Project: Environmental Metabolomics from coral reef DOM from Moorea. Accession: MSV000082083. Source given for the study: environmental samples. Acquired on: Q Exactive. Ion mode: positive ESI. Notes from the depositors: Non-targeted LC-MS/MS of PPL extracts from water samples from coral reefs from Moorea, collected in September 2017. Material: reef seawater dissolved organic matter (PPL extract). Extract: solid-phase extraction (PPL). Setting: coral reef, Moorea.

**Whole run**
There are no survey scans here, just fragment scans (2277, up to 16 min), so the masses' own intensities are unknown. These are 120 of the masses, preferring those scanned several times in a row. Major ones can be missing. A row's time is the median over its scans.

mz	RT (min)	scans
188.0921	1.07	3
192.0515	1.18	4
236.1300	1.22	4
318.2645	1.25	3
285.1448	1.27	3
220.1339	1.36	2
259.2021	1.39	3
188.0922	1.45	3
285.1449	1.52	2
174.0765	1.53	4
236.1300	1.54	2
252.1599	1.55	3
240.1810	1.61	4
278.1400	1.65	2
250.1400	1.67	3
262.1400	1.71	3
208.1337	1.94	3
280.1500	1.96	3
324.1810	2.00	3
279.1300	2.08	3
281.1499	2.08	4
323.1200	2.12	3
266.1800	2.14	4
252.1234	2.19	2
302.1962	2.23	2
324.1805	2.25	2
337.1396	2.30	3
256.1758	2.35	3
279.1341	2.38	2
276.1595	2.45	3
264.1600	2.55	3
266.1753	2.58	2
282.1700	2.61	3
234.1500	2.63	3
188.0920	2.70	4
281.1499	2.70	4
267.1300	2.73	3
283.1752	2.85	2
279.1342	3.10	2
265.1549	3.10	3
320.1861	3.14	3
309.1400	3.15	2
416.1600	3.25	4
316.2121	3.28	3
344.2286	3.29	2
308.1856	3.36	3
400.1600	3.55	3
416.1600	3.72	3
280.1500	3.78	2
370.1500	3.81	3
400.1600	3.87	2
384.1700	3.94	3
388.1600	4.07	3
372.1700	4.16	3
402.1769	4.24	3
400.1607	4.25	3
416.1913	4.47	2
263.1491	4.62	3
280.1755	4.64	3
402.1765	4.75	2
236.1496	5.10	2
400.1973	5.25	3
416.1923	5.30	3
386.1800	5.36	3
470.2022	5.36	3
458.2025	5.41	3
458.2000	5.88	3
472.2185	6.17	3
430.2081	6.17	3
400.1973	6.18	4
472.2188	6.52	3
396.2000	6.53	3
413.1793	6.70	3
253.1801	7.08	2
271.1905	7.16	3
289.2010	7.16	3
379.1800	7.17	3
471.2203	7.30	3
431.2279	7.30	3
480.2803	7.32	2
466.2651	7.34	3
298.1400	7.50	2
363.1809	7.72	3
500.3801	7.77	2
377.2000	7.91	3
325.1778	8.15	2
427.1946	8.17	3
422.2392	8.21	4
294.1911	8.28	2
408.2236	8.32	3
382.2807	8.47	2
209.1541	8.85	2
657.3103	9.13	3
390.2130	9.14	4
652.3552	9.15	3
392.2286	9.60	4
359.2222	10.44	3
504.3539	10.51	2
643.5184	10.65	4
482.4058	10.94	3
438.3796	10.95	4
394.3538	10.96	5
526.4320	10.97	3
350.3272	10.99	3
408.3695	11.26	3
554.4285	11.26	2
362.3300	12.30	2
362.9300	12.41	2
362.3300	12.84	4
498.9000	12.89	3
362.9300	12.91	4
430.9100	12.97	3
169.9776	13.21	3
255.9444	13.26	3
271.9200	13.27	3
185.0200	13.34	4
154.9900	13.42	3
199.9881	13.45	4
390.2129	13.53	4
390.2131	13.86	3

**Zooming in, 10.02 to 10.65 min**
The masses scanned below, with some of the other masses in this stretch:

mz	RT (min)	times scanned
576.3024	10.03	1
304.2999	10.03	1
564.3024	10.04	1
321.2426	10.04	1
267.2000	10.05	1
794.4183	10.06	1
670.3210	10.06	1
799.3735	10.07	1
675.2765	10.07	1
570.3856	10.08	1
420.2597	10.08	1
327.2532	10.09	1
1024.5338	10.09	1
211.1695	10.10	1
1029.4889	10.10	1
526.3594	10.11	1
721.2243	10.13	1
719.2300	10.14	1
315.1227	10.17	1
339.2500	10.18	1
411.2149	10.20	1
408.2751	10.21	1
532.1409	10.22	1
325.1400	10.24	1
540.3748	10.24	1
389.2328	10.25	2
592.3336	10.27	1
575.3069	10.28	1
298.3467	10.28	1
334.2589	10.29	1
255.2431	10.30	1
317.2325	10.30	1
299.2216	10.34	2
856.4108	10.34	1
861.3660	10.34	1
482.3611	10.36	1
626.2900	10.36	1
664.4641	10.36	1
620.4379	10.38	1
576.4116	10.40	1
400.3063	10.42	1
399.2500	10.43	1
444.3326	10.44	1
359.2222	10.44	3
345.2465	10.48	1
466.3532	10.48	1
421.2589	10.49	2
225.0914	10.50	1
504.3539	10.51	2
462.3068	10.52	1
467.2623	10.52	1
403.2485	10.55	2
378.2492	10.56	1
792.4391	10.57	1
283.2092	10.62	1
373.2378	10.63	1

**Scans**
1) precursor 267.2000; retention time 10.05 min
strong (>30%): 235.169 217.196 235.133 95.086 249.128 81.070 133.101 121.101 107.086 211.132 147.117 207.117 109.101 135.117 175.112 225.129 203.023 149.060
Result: No confident formula. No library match.

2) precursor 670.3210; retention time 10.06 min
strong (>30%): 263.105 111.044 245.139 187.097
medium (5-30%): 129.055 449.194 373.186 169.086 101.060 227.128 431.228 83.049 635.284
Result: Fragments with one fitting formula: 129.055 C6H9O3+, 111.044 C6H7O2+, 101.060 C5H9O2+, 83.049 C5H7O+. Formula candidates: C29H53NO14P+ 0.32; C34H49NNaO11+ 0.10. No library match.

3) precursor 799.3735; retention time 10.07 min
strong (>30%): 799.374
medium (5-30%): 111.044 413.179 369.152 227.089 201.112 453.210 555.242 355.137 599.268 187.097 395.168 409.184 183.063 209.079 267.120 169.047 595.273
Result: Likely formula C37H60O17 ([M+Na]+, ion C37H60NaO17+). (p = 0.75).
Peaks: 111.044 = C6H7O2+ | 169.047 = C6H10NaO4+ | 183.063 = C7H12NaO4+ | 187.097 = C9H15O4+ | 201.112 = C10H17O4+ | 209.079 = C9H14NaO4+ | 227.089 = C9H16NaO5+ | 267.120 = C12H20NaO5+ | 355.137 = C15H24NaO8+ | 369.152 = C16H26NaO8+ | 395.168 = C18H28NaO8+ | 409.184 = C19H30NaO8+ | 413.179 = C18H30NaO9+ | 453.210 = C21H34NaO9+ | 595.273 = C28H44NaO12+ | 599.268 = C27H44NaO13+ | 799.374 = precursor

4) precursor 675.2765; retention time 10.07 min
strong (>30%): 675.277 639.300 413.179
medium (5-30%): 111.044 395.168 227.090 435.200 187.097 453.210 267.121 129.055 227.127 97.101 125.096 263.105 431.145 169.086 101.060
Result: Losses from the precursor: HCl to 639.300. Fragments with one fitting formula: 129.055 C6H9O3+, 125.096 C8H13O+, 111.044 C6H7O2+, 101.060 C5H9O2+, 97.101 C7H13+. No confident formula. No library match.

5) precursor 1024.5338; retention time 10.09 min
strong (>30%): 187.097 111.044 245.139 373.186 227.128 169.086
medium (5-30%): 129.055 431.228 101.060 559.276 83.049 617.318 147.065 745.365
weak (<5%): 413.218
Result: Best ion formula, uncertain: C48H82NO22+. (p = 0.74).
Peaks: 83.049 = C5H7O+ | 101.060 = C5H9O2+ | 111.044 = C6H7O2+ | 129.055 = C6H9O3+ | 147.065 = C6H11O4+ | 169.086 = C9H13O3+ | 187.097 = C9H15O4+ | 227.128 = C12H19O4+ | 245.139 = C12H21O5+ | 373.186 = C18H29O8+ | 413.218 = C21H33O8+ | 431.228 = C21H35O9+ | 617.318 = C30H49O13+ | 745.365 = C36H57O16+

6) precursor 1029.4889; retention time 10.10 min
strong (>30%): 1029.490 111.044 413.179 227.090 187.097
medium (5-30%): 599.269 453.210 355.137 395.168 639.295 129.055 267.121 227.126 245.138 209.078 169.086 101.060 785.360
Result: Best ion formula, uncertain: C48H78NaO22+. (p = 0.54).
Peaks: 101.060 = C5H9O2+ | 111.044 = C6H7O2+ | 129.055 = C6H9O3+ | 169.086 = C9H13O3+ | 187.097 = C9H15O4+ | 209.078 = C9H14NaO4+ | 227.090 = C9H16NaO5+ | 227.126 = C10H20NaO4+ | 245.138 = C12H21O5+ | 267.121 = C12H20NaO5+ | 355.137 = C15H24NaO8+ | 395.168 = C18H28NaO8+ | 413.179 = C18H30NaO9+ | 453.210 = C21H34NaO9+ | 1029.490 = precursor

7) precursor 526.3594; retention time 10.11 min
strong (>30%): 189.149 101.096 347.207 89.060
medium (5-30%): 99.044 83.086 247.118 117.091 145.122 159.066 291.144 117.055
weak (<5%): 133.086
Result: [M+NH4]+ of C25H48O10; a weak lead is bis[2-[2-(2-butoxyethoxy)ethoxy]ethyl] pentanedioate, CCCCOCCOCCOCCOC(=O)CCCC(=O)OCCOCCOCCOCCCC or something close to it. (p = 0.50).
Peaks: 83.086 = C6H11+ | 89.060 = C4H9O2+ | 99.044 = C5H7O2+ | 101.096 = C6H13O+ | 117.055 = C5H9O3+ | 117.091 = C6H13O2+ | 133.086 = C6H13O3+ | 145.122 = C8H17O2+ | 159.066 = C7H11O4+ | 189.149 = C10H21O3+ | 247.118 = C11H19O6+
Candidates for C25H48O10 [M+NH4]+, with the chance of each: bis[2-[2-(2-butoxyethoxy)ethoxy]ethyl] pentanedioate, CCCCOCCOCCOCCOC(=O)CCCC(=O)OCCOCCOCCOCCCC 0.18 | not listed 0.82

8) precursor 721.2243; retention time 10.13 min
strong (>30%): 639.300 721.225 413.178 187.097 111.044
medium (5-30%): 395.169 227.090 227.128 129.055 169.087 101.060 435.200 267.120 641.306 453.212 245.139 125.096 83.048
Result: Fragments with one fitting formula: 169.087 C9H13O3+, 129.055 C6H9O3+, 125.096 C8H13O+, 111.044 C6H7O2+, 101.060 C5H9O2+. No confident formula. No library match.

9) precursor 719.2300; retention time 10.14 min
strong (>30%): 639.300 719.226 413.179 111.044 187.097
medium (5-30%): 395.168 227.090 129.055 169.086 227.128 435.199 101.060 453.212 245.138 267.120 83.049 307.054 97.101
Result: Fragments with one fitting formula: 129.055 C6H9O3+, 111.044 C6H7O2+, 101.060 C5H9O2+, 97.101 C7H13+, 83.049 C5H7O+. No confident formula. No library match.

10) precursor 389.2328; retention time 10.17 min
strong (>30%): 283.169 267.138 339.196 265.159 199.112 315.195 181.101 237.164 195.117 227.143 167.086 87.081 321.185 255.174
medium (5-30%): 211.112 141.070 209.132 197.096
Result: Best ion formula, uncertain: C23H33O5+. (p = 0.84).
Peaks: 87.081 = C5H11O+ | 141.070 = C11H9+ | 167.086 = C13H11+ | 181.101 = C14H13+ | 195.117 = C15H15+ (C8H18O5 lost) | 197.096 = C14H13O+ (C9H20O4 lost) | 199.112 = C14H15O+ (C9H18O4 lost) | 209.132 = C16H17+ (C7H16O5 lost) | 211.112 = C15H15O+ (C8H18O4 lost) | 227.143 = C16H19O+ (C7H14O4 lost) | 237.164 = C18H21+ (C5H12O5 lost) | 255.174 = C18H23O+ (C5H10O4 lost) | 283.169 = C19H23O2+ (C4H10O3 lost) | 315.195 = C20H27O3+ (C3H6O2 lost) | 321.185 = C22H25O2+ | 339.196 = C22H27O3+

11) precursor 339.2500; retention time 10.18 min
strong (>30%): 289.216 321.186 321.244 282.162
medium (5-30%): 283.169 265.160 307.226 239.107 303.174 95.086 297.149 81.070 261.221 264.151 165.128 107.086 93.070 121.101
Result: Fragments with one fitting formula: 121.101 C9H13+, 107.086 C8H11+, 95.086 C7H11+, 93.070 C7H9+, 81.070 C6H9+. No confident formula. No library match.

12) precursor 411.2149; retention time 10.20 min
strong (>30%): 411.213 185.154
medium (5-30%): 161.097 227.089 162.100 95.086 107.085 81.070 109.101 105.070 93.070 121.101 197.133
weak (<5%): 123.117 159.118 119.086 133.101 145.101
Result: Best ion formula, uncertain: C23H32NaO5+. (p = 0.59).
Peaks: 81.070 = C6H9+ | 93.070 = C7H9+ | 95.086 = C7H11+ | 105.070 = C8H9+ | 107.085 = C8H11+ | 109.101 = C8H13+ | 119.086 = C9H11+ | 121.101 = C9H13+ | 123.117 = C9H15+ | 133.101 = C10H13+ | 145.101 = C11H13+ | 159.118 = C12H15+ | 161.097 = C11H13O+ | 185.154 = C11H21O2+ | 197.133 = C15H17+ | 227.089 = C9H16NaO5+ (C14H16 lost) | 411.213 = precursor

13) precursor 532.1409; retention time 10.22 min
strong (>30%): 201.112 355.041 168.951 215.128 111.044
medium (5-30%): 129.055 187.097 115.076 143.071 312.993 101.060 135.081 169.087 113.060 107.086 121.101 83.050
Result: Fragments with one fitting formula: 169.087 C9H13O3+, 143.071 C7H11O3+, 135.081 C9H11O+, 129.055 C6H9O3+, 121.101 C9H13+, 115.076 C6H11O2+, 113.060 C6H9O2+, 111.044 C6H7O2+, 107.086 C8H11+, 101.060 C5H9O2+, 83.050 C5H7O+. No confident formula. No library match.

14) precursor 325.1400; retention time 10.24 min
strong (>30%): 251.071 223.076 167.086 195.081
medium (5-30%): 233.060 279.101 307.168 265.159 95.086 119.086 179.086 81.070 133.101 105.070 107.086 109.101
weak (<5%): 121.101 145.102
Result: Fragments with one fitting formula: 133.101 C10H13+, 119.086 C9H11+, 109.101 C8H13+, 107.086 C8H11+, 105.070 C8H9+, 95.086 C7H11+, 81.070 C6H9+. No confident formula. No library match.

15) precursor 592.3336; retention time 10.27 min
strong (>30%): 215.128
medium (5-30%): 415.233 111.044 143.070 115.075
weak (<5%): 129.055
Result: Likely formula C28H46O12 ([M+NH4]+, ion C28H50NO12+). (p = 0.97).
Peaks: 111.044 = C6H7O2+ | 115.075 = C6H11O2+ | 129.055 = C6H9O3+ | 143.070 = C7H11O3+ | 215.128 = C11H19O4+ | 415.233 = C21H35O8+ (C7H15NO4 lost)

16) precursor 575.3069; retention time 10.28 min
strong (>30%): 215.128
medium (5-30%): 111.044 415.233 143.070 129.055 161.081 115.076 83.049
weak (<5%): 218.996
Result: Elutes with scan 15, and together they fit one molecule, C28H46O12, as [M+NH4]+ there and [M+H]+ here. The ion is then C28H47O12+.
Peaks: 83.049 = C5H7O+ | 111.044 = C6H7O2+ | 115.076 = C6H11O2+ | 129.055 = C6H9O3+ | 143.070 = C7H11O3+ | 161.081 = C7H13O4+ | 215.128 = C11H19O4+ | 415.233 = C21H35O8+ (C7H12O4 lost)

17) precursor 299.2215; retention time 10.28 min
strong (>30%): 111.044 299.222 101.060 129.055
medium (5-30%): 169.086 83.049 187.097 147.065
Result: Likely formula C17H30O4 ([M+H]+, ion C17H31O4+). (p = 0.77). Class: Fatty Acyls.
Peaks: 83.049 = C5H7O+ | 101.060 = C5H9O2+ (C12H22O2 lost) | 111.044 = C6H7O2+ (C11H24O2 lost) | 129.055 = C6H9O3+ (C11H22O lost) | 147.065 = C6H11O4+ (C11H20 lost) | 169.086 = C9H13O3+ (C8H18O lost) | 187.097 = C9H15O4+ (C8H16 lost) | 299.222 = precursor
Candidates for C17H30O4 [M+H]+, with the chance of each: C=CCOC(=O)CCCCC(=O)OCCCCCCCC (in silico) 0.11 | not listed 0.89

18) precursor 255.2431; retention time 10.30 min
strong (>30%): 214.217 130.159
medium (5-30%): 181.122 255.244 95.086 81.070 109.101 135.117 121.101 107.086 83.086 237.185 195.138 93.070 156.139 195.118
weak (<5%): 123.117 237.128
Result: Composition C15H31N2O+; not identified further. (p = 0.95).
Peaks: 81.070 = C6H9+ (C9H22N2O lost) | 83.086 = C6H11+ (C9H20N2O lost) | 93.070 = C7H9+ | 95.086 = C7H11+ (C8H20N2O lost) | 107.086 = C8H11+ | 109.101 = C8H13+ (C7H18N2O lost) | 121.101 = C9H13+ | 123.117 = C9H15+ (C6H16N2O lost) | 130.159 = C8H20N+ (C7H11NO lost) | 135.117 = C10H15+ | 156.139 = C9H18NO+ (C6H13N lost) | 214.217 = C13H28NO+ (C2H3N lost) | 255.244 = precursor

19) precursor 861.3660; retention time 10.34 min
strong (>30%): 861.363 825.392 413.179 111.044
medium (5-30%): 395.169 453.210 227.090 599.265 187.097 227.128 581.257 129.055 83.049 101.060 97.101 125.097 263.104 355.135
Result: Losses from the precursor: HCl to 825.392. Fragments with one fitting formula: 129.055 C6H9O3+, 125.097 C8H13O+, 111.044 C6H7O2+, 101.060 C5H9O2+, 97.101 C7H13+, 83.049 C5H7O+. No confident formula. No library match.

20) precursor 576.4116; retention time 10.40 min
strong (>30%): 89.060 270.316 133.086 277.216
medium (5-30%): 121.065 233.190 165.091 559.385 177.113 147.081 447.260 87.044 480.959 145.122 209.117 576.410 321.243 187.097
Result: Composition C30H58NO9+; not identified further. (p = 1.00).
Peaks: 87.044 = C4H7O2+ | 89.060 = C4H9O2+ | 121.065 = C8H9O+ | 133.086 = C6H13O3+ | 145.122 = C8H17O2+ | 147.081 = C10H11O+ | 165.091 = C10H13O2+ | 177.113 = C8H17O4+ | 187.097 = C9H15O4+ | 209.117 = C12H17O3+ | 233.190 = C16H25O+ | 270.316 = C18H40N+ | 277.216 = C18H29O2+ | 447.260 = C22H39O9+ (C8H19N lost) | 559.385 = C30H55O9+ (NH3 lost) | 576.410 = precursor

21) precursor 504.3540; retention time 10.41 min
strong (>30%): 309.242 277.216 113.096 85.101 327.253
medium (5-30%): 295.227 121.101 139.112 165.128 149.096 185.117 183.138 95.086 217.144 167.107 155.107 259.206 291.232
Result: Likely formula C26H46O8 ([M+NH4]+, ion C26H50NO8+). (p = 0.88).
Peaks: 85.101 = C6H13+ | 95.086 = C7H11+ | 113.096 = C7H13O+ | 121.101 = C9H13+ | 139.112 = C9H15O+ | 149.096 = C10H13O+ | 155.107 = C9H15O2+ | 165.128 = C11H17O+ | 167.107 = C10H15O2+ | 183.138 = C11H19O2+ | 185.117 = C10H17O3+ | 217.144 = C11H21O4+ | 259.206 = C18H27O+ | 277.216 = C18H29O2+ | 295.227 = C18H31O3+ | 309.242 = C19H33O3+ (C7H17NO5 lost) | 327.253 = C19H35O4+ (C7H15NO4 lost)

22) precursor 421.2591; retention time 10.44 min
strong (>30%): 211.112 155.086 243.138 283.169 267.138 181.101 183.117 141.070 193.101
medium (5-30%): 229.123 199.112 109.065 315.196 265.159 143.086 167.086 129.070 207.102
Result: Likely formula C24H36O6 ([M+H]+, ion C24H37O6+). This scan alone may not settle the call. (p = 0.72).
Peaks: 109.065 = C7H9O+ | 129.070 = C10H9+ | 141.070 = C11H9+ | 143.086 = C11H11+ | 155.086 = C12H11+ | 167.086 = C13H11+ | 181.101 = C14H13+ | 183.117 = C14H15+ | 193.101 = C15H13+ | 199.112 = C14H15O+ | 207.102 = C12H15O3+ | 211.112 = C15H15O+ | 229.123 = C15H17O2+ (C9H20O4 lost) | 243.138 = C16H19O2+ (C8H18O4 lost) | 315.196 = C20H27O3+ (C4H10O3 lost)

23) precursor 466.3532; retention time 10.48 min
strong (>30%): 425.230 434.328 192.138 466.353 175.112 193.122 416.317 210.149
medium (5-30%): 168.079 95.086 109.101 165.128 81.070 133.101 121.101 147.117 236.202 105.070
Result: Composition C27H48NO5+; not identified further. (p = 0.98).
Peaks: 81.070 = C6H9+ | 95.086 = C7H11+ | 105.070 = C8H9+ | 109.101 = C8H13+ | 121.101 = C9H13+ | 133.101 = C10H13+ | 147.117 = C11H15+ | 165.128 = C11H17O+ | 168.079 = C9H12O3+• | 175.112 = C12H15O+ | 192.138 = C12H18NO+ | 193.122 = C12H17O2+ | 210.149 = C12H20NO2+ | 236.202 = C15H26NO+ | 416.317 = C26H42NO3+ | 434.328 = C26H44NO4+ (CH4O lost) | 466.353 = precursor

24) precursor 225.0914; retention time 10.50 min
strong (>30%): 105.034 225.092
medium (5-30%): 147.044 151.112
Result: Composition C15H13O2+; not identified further. (p = 1.00).
Peaks: 105.034 = C7H5O+ (C8H8O lost) | 147.044 = C9H7O2+ (C6H6 lost) | 225.092 = precursor

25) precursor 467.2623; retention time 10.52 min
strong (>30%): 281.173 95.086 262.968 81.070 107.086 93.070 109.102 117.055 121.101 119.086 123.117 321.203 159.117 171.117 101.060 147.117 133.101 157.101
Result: Losses from the precursor: C6H10O4 to 321.203. Fragments with one fitting formula: 171.117 C13H15+, 159.117 C12H15+, 157.101 C12H13+, 147.117 C11H15+, 133.101 C10H13+, 123.117 C9H15+, 121.101 C9H13+, 119.086 C9H11+, 117.055 C5H9O3+, 109.102 C8H13+, 107.086 C8H11+, 101.060 C5H9O2+, 95.086 C7H11+, 93.070 C7H9+, 81.070 C6H9+. No confident formula. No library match.

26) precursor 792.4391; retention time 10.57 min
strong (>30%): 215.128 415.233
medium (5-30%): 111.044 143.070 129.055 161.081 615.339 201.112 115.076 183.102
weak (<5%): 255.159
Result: Likely formula C38H62O16 ([M+NH4]+, ion C38H66NO16+). (p = 0.95). Class: Carboxylic acids and derivatives.
Peaks: 111.044 = C6H7O2+ | 115.076 = C6H11O2+ | 129.055 = C6H9O3+ | 143.070 = C7H11O3+ | 161.081 = C7H13O4+ | 183.102 = C10H15O3+ | 201.112 = C10H17O4+ | 215.128 = C11H19O4+ | 255.159 = C14H23O4+ | 415.233 = C21H35O8+ | 615.339 = C31H51O12+ (C7H15NO4 lost)

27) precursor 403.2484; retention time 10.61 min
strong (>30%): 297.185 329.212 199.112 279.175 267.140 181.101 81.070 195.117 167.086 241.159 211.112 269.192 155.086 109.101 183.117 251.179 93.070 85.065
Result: Composition C24H35O5+; not identified further. (p = 0.94).
Peaks: 81.070 = C6H9+ | 85.065 = C5H9O+ | 93.070 = C7H9+ | 109.101 = C8H13+ | 155.086 = C12H11+ | 167.086 = C13H11+ | 181.101 = C14H13+ | 183.117 = C14H15+ | 195.117 = C15H15+ | 199.112 = C14H15O+ | 211.112 = C15H15O+ (C9H20O4 lost) | 241.159 = C17H21O+ (C7H14O4 lost) | 251.179 = C19H23+ (C5H12O5 lost) | 297.185 = C20H25O2+ (C4H10O3 lost) | 329.212 = C21H29O3+ (C3H6O2 lost)

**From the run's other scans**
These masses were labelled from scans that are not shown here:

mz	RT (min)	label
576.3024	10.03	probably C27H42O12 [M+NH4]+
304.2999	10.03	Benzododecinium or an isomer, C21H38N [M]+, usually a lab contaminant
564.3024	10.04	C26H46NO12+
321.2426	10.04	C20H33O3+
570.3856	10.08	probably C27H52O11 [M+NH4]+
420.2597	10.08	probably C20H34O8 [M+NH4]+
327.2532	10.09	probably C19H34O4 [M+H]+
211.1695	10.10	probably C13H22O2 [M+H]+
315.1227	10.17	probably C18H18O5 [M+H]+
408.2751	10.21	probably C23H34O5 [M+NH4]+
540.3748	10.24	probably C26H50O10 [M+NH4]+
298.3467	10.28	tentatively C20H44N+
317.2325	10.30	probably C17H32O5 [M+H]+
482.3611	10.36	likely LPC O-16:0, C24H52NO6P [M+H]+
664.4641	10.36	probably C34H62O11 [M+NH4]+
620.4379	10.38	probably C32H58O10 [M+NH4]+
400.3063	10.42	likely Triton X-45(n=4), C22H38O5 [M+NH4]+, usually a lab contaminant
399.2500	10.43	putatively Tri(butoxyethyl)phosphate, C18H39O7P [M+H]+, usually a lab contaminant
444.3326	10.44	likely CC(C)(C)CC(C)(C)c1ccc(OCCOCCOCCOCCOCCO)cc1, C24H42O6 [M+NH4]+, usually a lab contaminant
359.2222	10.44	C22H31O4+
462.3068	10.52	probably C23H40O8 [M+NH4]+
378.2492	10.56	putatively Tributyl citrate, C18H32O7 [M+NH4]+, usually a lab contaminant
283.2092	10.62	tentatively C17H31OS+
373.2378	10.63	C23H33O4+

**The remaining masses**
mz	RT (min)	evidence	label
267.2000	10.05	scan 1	unknown
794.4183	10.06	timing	probably [M+NH4]+ of the molecule that gives 799.3735 (C37H60O17)
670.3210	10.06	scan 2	unknown
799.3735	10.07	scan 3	probably C37H60O17 [M+Na]+
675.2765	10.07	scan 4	unknown
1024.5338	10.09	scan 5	tentatively C48H82NO22+
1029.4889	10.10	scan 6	tentatively C48H78NaO22+
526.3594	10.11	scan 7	tentatively bis[2-[2-(2-butoxyethoxy)ethoxy]ethyl] pentanedioate or an isomer, C25H48O10 [M+NH4]+, usually a lab contaminant
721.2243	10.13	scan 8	unknown
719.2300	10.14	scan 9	unknown
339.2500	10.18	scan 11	unknown
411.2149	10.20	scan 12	tentatively C23H32NaO5+
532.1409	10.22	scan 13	unknown
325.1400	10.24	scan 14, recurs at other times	unknown (perhaps background, or a peak's tail)
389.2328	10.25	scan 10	tentatively C23H33O5+
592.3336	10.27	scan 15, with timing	probably [M+NH4]+ of the molecule that gives 575.3069 (C28H46O12)
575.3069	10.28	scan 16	probably C28H46O12 [M+H]+
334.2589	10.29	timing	probably [M+NH4]+ of the molecule that gives 317.2325 (C17H32O5)
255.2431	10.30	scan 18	C15H31N2O+
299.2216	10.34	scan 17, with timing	probably [M+H-H2O]+ of the molecule that gives 317.2325 (C17H32O5)
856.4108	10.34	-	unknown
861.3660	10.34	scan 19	unknown
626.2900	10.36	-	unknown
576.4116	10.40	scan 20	C30H58NO9+
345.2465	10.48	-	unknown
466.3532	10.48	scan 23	C27H48NO5+
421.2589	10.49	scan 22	probably C24H36O6 [M+H]+
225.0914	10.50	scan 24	C15H13O2+
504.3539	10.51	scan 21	probably C26H46O8 [M+NH4]+
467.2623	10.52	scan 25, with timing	probably [M+Na]+ of the molecule that gives 462.3068 (C23H40O8)
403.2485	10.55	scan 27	C24H35O5+
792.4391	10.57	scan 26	probably C38H62O16 [M+NH4]+

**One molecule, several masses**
- At 10.07 min, 2 masses probably come from one molecule, C37H60O17: 799.3735 [M+Na]+ and 794.4183 [M+NH4]+.
- At 10.28 min, 2 masses probably come from one molecule, C28H46O12: 575.3069 [M+H]+ and 592.3336 [M+NH4]+.
- At 10.30 min, 3 masses probably come from one molecule, C17H32O5: 317.2325 [M+H]+, 334.2589 [M+NH4]+ and 299.2216 [M+H-H2O]+.
- At 10.52 min, 2 masses probably come from one molecule, C23H40O8: 462.3068 [M+NH4]+ and 467.2623 [M+Na]+.